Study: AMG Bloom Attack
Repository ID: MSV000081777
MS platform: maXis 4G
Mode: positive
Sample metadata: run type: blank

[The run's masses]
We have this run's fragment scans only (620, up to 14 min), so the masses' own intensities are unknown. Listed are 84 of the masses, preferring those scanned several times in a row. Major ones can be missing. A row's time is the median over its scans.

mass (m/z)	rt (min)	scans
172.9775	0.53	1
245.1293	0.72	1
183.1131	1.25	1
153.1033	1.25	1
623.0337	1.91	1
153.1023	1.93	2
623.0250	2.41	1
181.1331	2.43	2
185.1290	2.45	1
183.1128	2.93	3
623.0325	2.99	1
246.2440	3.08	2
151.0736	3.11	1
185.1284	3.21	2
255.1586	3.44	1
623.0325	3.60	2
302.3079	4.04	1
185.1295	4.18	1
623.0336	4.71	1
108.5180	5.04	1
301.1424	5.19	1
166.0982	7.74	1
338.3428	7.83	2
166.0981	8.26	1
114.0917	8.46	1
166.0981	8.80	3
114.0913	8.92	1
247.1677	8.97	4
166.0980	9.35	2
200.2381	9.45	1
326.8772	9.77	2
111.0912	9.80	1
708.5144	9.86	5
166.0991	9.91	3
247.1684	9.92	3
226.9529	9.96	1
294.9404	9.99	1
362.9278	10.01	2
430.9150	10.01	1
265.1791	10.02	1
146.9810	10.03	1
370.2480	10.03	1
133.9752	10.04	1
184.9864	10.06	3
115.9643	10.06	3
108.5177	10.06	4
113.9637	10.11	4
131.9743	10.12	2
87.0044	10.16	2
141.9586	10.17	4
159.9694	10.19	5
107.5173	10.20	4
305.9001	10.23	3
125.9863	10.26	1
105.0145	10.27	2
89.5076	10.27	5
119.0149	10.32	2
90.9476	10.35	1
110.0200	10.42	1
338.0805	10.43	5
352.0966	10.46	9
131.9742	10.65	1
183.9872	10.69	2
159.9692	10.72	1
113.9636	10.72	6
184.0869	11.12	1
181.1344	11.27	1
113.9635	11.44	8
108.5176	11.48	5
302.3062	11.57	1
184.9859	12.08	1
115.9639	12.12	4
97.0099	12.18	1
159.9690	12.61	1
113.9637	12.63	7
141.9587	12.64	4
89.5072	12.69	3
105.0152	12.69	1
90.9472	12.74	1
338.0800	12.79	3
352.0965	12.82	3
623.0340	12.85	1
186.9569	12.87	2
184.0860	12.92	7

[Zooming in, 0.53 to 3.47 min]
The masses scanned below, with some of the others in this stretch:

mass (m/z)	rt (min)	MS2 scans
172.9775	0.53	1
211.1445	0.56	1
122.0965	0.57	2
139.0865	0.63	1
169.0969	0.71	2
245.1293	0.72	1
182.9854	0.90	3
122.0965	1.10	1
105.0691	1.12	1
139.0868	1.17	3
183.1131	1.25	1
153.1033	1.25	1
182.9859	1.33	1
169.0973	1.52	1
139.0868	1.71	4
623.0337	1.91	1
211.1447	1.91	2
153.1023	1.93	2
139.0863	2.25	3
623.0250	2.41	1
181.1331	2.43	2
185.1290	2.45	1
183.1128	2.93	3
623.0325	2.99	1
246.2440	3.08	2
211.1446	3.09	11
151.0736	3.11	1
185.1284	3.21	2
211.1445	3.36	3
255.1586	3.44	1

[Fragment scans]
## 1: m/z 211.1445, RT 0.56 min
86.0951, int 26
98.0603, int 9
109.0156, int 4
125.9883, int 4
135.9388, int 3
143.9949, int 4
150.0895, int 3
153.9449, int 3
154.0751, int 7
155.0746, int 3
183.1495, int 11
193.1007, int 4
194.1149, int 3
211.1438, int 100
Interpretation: Likely formula C11H18N2O2 ([M+H]+, ion C11H19N2O2+). Class: Carboxylic acids and derivatives.
Ranked candidates for C11H18N2O2 [M+H]+: Cyclo(proline-leucine), CC(C)CC1NC(=O)C2CCCN2C1=O 0.18; CCCCC1NC(=O)C2CCCN2C1=O 0.04; something else 0.78
Assigned peaks: 86.0951: C5H12N+; 98.0603: C5H8NO+; 150.0895: C9H12NO+; 183.1495: C10H19N2O+; 211.1438: precursor

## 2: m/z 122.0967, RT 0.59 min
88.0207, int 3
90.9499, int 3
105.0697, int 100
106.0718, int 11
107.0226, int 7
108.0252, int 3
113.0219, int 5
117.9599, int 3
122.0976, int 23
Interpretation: The ion is C8H12N+. This scan alone may not settle the call.
Assigned peaks: 105.0697: C8H9+; 122.0976: precursor

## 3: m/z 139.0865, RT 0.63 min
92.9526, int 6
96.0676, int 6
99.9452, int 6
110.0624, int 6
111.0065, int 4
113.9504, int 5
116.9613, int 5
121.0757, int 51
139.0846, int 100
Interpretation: Precursor loses H2O to 121.0757. Tentative formulas, best first: C7H11N2O+ 0.61. The first would be C7H10N2O as [M+H]+.

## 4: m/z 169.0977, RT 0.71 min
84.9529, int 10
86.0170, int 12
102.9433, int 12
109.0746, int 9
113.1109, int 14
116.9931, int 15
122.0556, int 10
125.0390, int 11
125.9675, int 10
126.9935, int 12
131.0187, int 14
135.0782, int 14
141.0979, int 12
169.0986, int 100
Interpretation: Best ion formula, uncertain: C8H13N2O2+. This scan alone may not settle the call.

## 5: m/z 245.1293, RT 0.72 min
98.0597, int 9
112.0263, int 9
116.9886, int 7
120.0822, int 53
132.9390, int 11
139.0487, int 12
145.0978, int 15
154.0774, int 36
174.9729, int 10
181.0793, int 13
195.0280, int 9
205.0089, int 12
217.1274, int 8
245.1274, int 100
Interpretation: Likely formula C14H16N2O2 ([M+H]+, ion C14H17N2O2+). Class: Carboxylic acids and derivatives.
Ranked candidates for C14H16N2O2 [M+H]+: cyclo(L-Phe-D-Pro), O=C1NC(Cc2ccccc2)C(=O)N2CCCC12 0.44; something else 0.56
Assigned peaks: 98.0597: C5H8NO+; 120.0822: C8H10N+; 139.0487: C6H7N2O2+; 145.0978: C6H13N2O2+; 245.1274: precursor

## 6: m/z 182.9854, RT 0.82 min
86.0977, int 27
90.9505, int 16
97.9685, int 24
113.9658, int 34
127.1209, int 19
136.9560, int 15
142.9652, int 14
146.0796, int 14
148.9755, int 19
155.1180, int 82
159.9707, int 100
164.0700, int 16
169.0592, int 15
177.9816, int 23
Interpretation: Reads as inorganic or metal-containing ion. This scan alone may not settle the call.

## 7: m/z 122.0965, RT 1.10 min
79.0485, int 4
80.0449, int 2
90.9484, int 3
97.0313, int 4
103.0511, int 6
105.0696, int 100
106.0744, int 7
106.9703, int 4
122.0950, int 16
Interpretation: The ion is C8H12N+. This scan alone may not settle the call.
Assigned peaks: 105.0696: C8H9+; 122.0950: precursor

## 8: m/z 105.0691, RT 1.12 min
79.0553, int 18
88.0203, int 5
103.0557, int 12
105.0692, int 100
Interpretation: Likely formula C8H10O ([M+H-H2O]+, ion C8H9+). This scan alone may not settle the call.
Ranked candidates for C8H10O [M+H-H2O]+: 2-Phenylethanol, OCCc1ccccc1 0.33; 1-Phenylethanol, CC(O)c1ccccc1 0.06; 4-Methylbenzyl alcohol, Cc1ccc(CO)cc1 0.03; something else 0.58
Assigned peaks: 79.0553: C6H7+; 105.0692: precursor

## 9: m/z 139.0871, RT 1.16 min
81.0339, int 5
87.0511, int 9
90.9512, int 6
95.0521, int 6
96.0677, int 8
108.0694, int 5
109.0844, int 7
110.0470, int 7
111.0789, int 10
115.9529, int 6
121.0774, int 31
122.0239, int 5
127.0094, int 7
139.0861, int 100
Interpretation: The ion is C7H11N2O+. This scan alone may not settle the call.

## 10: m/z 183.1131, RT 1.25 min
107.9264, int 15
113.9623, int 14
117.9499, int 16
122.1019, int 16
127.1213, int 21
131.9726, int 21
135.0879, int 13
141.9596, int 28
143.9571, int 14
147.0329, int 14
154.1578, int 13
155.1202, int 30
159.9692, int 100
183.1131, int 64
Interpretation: Best ion formula, uncertain: C9H15N2O2+. This ion alone may not settle the call. Some main peaks are unassigned, so the spectrum may be mixed.

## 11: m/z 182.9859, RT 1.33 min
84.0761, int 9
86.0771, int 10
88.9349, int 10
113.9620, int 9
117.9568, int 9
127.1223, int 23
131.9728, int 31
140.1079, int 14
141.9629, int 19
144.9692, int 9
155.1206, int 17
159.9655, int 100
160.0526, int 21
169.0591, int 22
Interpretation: Reads as inorganic or metal-containing ion. This scan alone may not settle the call.

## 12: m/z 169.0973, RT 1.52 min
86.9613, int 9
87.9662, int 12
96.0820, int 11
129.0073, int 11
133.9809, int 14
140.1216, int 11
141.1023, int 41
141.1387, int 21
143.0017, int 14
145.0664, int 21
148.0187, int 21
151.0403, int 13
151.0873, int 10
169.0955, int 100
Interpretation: Best ion formula, uncertain: C8H13N2O2+.

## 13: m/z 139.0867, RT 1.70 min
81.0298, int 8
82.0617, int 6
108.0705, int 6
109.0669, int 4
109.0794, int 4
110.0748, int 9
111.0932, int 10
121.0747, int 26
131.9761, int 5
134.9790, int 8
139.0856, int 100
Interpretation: Best ion formula, uncertain: C7H11N2O+.

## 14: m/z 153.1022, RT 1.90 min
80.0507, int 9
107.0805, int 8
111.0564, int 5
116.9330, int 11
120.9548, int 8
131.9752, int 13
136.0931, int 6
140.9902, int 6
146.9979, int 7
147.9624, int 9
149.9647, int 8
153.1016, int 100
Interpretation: Best ion formula, uncertain: C8H13N2O+. This scan alone may not settle the call.

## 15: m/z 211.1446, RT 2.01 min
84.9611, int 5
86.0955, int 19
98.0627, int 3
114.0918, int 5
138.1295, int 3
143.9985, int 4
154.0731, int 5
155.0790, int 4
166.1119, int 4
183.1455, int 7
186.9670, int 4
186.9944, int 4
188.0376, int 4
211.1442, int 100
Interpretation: Tentatively Cyclo(proline-leucine), CC(C)CC1NC(=O)C2CCCN2C1=O or a related isomer (C11H18N2O2, [M+H]+).

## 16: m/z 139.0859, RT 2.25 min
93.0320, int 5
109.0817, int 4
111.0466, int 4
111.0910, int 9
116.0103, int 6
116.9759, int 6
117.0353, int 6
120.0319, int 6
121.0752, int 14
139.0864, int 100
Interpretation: Best ion formula, uncertain: C7H11N2O+. This scan alone may not settle the call.

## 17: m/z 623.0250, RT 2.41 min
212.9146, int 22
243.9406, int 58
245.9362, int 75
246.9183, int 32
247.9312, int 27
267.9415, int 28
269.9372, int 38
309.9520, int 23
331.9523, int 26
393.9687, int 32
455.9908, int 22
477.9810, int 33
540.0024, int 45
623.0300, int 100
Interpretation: Reads as inorganic or metal-containing ion.

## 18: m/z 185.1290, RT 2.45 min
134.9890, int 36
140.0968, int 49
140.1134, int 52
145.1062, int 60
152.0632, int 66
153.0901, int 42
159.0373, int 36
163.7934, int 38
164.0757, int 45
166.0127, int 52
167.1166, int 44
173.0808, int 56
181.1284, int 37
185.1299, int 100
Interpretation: Best ion formula, uncertain: C9H17N2O2+. This ion alone may not settle the call. Some main peaks are unassigned, so the spectrum may be mixed.

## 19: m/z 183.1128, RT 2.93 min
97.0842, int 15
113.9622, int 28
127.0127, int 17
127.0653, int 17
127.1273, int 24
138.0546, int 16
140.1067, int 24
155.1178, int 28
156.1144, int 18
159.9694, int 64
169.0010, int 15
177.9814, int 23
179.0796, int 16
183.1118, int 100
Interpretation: Best ion formula, uncertain: C9H15N2O2+. The call may need more than this one scan. Some main peaks are unassigned, so the spectrum may be mixed.

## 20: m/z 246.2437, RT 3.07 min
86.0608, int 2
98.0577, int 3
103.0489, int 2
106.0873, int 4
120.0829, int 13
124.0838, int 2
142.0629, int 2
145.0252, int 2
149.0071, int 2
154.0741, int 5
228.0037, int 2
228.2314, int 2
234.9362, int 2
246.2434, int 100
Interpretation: Best ion formula, uncertain: C14H32NO2+. This scan alone may not settle the call.

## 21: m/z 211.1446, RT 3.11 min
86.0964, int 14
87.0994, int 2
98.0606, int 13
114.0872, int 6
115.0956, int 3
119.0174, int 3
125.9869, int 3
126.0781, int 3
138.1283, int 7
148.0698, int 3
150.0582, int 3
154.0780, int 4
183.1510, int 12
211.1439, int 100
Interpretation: Tentatively Cyclo(proline-leucine), CC(C)CC1NC(=O)C2CCCN2C1=O or a related isomer (C11H18N2O2, [M+H]+).

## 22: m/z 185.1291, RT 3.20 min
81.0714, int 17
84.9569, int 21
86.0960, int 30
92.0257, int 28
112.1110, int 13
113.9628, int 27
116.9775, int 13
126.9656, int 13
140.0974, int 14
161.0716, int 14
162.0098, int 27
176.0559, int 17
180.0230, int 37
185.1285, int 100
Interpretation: No confident match or formula.

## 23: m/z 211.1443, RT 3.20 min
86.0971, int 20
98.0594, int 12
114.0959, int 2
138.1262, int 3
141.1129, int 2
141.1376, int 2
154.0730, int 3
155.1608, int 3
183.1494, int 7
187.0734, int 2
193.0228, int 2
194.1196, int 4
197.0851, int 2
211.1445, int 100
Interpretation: Likely formula C11H18N2O2 ([M+H]+, ion C11H19N2O2+). Class: Carboxylic acids and derivatives.
Ranked candidates for C11H18N2O2 [M+H]+: Cyclo(proline-leucine), CC(C)CC1NC(=O)C2CCCN2C1=O 0.24; CCCCC1NC(=O)C2CCCN2C1=O 0.06; something else 0.70
Assigned peaks: 86.0971: C5H12N+; 98.0594: C5H8NO+; 138.1262: C9H16N+; 141.1376: C8H17N2+; 183.1494: C10H19N2O+; 211.1445: precursor

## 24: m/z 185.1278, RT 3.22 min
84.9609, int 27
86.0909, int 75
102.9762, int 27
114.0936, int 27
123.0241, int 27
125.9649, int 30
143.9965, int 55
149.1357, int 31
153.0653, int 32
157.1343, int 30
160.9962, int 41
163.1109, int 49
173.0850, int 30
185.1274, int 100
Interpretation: No confident match or formula.

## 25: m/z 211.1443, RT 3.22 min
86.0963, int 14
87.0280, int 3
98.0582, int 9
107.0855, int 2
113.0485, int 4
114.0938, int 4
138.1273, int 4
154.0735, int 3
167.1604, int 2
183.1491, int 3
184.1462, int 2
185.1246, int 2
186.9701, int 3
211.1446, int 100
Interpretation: Tentatively Cyclo(proline-leucine), CC(C)CC1NC(=O)C2CCCN2C1=O or a related isomer (C11H18N2O2, [M+H]+).
Ranked candidates for C11H18N2O2 [M+H]+: Cyclo(proline-leucine), CC(C)CC1NC(=O)C2CCCN2C1=O 0.44; CCCCC1NC(=O)C2CCCN2C1=O 0.09; something else 0.47
Assigned peaks: 86.0963: C5H12N+; 98.0582: C5H8NO+; 107.0855: C8H11+; 138.1273: C9H16N+; 183.1491: C10H19N2O+; 211.1446: precursor

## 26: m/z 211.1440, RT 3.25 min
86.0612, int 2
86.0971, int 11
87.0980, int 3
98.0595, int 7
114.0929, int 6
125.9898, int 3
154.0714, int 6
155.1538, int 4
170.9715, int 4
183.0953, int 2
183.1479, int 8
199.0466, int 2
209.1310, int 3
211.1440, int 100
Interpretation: Tentatively Cyclo(proline-leucine), CC(C)CC1NC(=O)C2CCCN2C1=O or a related isomer (C11H18N2O2, [M+H]+).

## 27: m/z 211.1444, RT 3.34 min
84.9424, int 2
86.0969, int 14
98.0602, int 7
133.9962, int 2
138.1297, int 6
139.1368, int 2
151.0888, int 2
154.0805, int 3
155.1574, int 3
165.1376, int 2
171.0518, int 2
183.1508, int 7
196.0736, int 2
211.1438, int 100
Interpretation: Likely formula C11H18N2O2 ([M+H]+, ion C11H19N2O2+).

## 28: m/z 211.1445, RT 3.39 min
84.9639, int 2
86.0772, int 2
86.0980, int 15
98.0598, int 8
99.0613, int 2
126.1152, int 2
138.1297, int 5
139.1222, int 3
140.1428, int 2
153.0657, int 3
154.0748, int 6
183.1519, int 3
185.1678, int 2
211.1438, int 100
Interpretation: The ion is C11H19N2O2+.

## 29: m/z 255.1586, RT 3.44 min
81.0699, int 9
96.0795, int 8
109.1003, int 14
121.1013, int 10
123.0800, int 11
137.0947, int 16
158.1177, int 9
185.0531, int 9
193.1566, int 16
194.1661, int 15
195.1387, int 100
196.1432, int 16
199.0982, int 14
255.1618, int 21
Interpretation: Best ion formula, uncertain: C14H23O4+. This scan alone may not settle the call.
Assigned peaks: 81.0699: C6H9+; 109.1003: C8H13+; 121.1013: C9H13+; 123.0800: C8H11O+; 137.0947: C9H13O+; 193.1566: C13H21O+; 195.1387: C12H19O2+

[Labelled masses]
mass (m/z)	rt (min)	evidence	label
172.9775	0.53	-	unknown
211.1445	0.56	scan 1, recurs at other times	probably C11H18N2O2 [M+H]+ (perhaps background, or a peak's tail)
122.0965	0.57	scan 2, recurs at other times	probably C8H12N+ (perhaps background, or a peak's tail)
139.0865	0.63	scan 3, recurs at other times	unknown (perhaps background, or a peak's tail)
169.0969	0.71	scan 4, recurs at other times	tentatively C8H13N2O2+ (perhaps background, or a peak's tail)
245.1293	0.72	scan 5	probably C14H16N2O2 [M+H]+
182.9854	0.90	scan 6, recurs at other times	probably an inorganic or metal-containing ion (perhaps background, or a peak's tail)
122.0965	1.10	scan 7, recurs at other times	probably C8H12N+ (perhaps background, or a peak's tail)
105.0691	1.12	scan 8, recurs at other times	probably C8H10O [M+H-H2O]+ (perhaps background, or a peak's tail)
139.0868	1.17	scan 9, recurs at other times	probably C7H11N2O+ (perhaps background, or a peak's tail)
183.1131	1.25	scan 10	tentatively C9H15N2O2+ (the spectrum may be mixed)
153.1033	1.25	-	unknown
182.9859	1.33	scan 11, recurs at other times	probably an inorganic or metal-containing ion (perhaps background, or a peak's tail)
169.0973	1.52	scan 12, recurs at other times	tentatively C8H13N2O2+ (perhaps background, or a peak's tail)
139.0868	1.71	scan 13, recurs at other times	tentatively C7H11N2O+ (perhaps background, or a peak's tail)
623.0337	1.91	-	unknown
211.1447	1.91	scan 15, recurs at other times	tentatively Cyclo(proline-leucine) or an isomer, C11H18N2O2 [M+H]+ (perhaps background, or a peak's tail)
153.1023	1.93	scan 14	tentatively C8H13N2O+
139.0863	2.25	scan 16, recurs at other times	tentatively C7H11N2O+ (perhaps background, or a peak's tail)
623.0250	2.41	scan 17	probably an inorganic or metal-containing ion
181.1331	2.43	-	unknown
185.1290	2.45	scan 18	tentatively C9H17N2O2+ (the spectrum may be mixed)
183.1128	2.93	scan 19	tentatively C9H15N2O2+ (the spectrum may be mixed)
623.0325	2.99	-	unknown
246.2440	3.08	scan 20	tentatively C14H32NO2+
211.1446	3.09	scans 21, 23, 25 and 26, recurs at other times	tentatively Cyclo(proline-leucine) or an isomer, C11H18N2O2 [M+H]+ (perhaps background, or a peak's tail)
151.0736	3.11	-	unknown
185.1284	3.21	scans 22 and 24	unknown
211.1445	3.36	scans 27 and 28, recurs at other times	probably C11H18N2O2 [M+H]+ (perhaps background, or a peak's tail)
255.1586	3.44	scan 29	tentatively C14H23O4+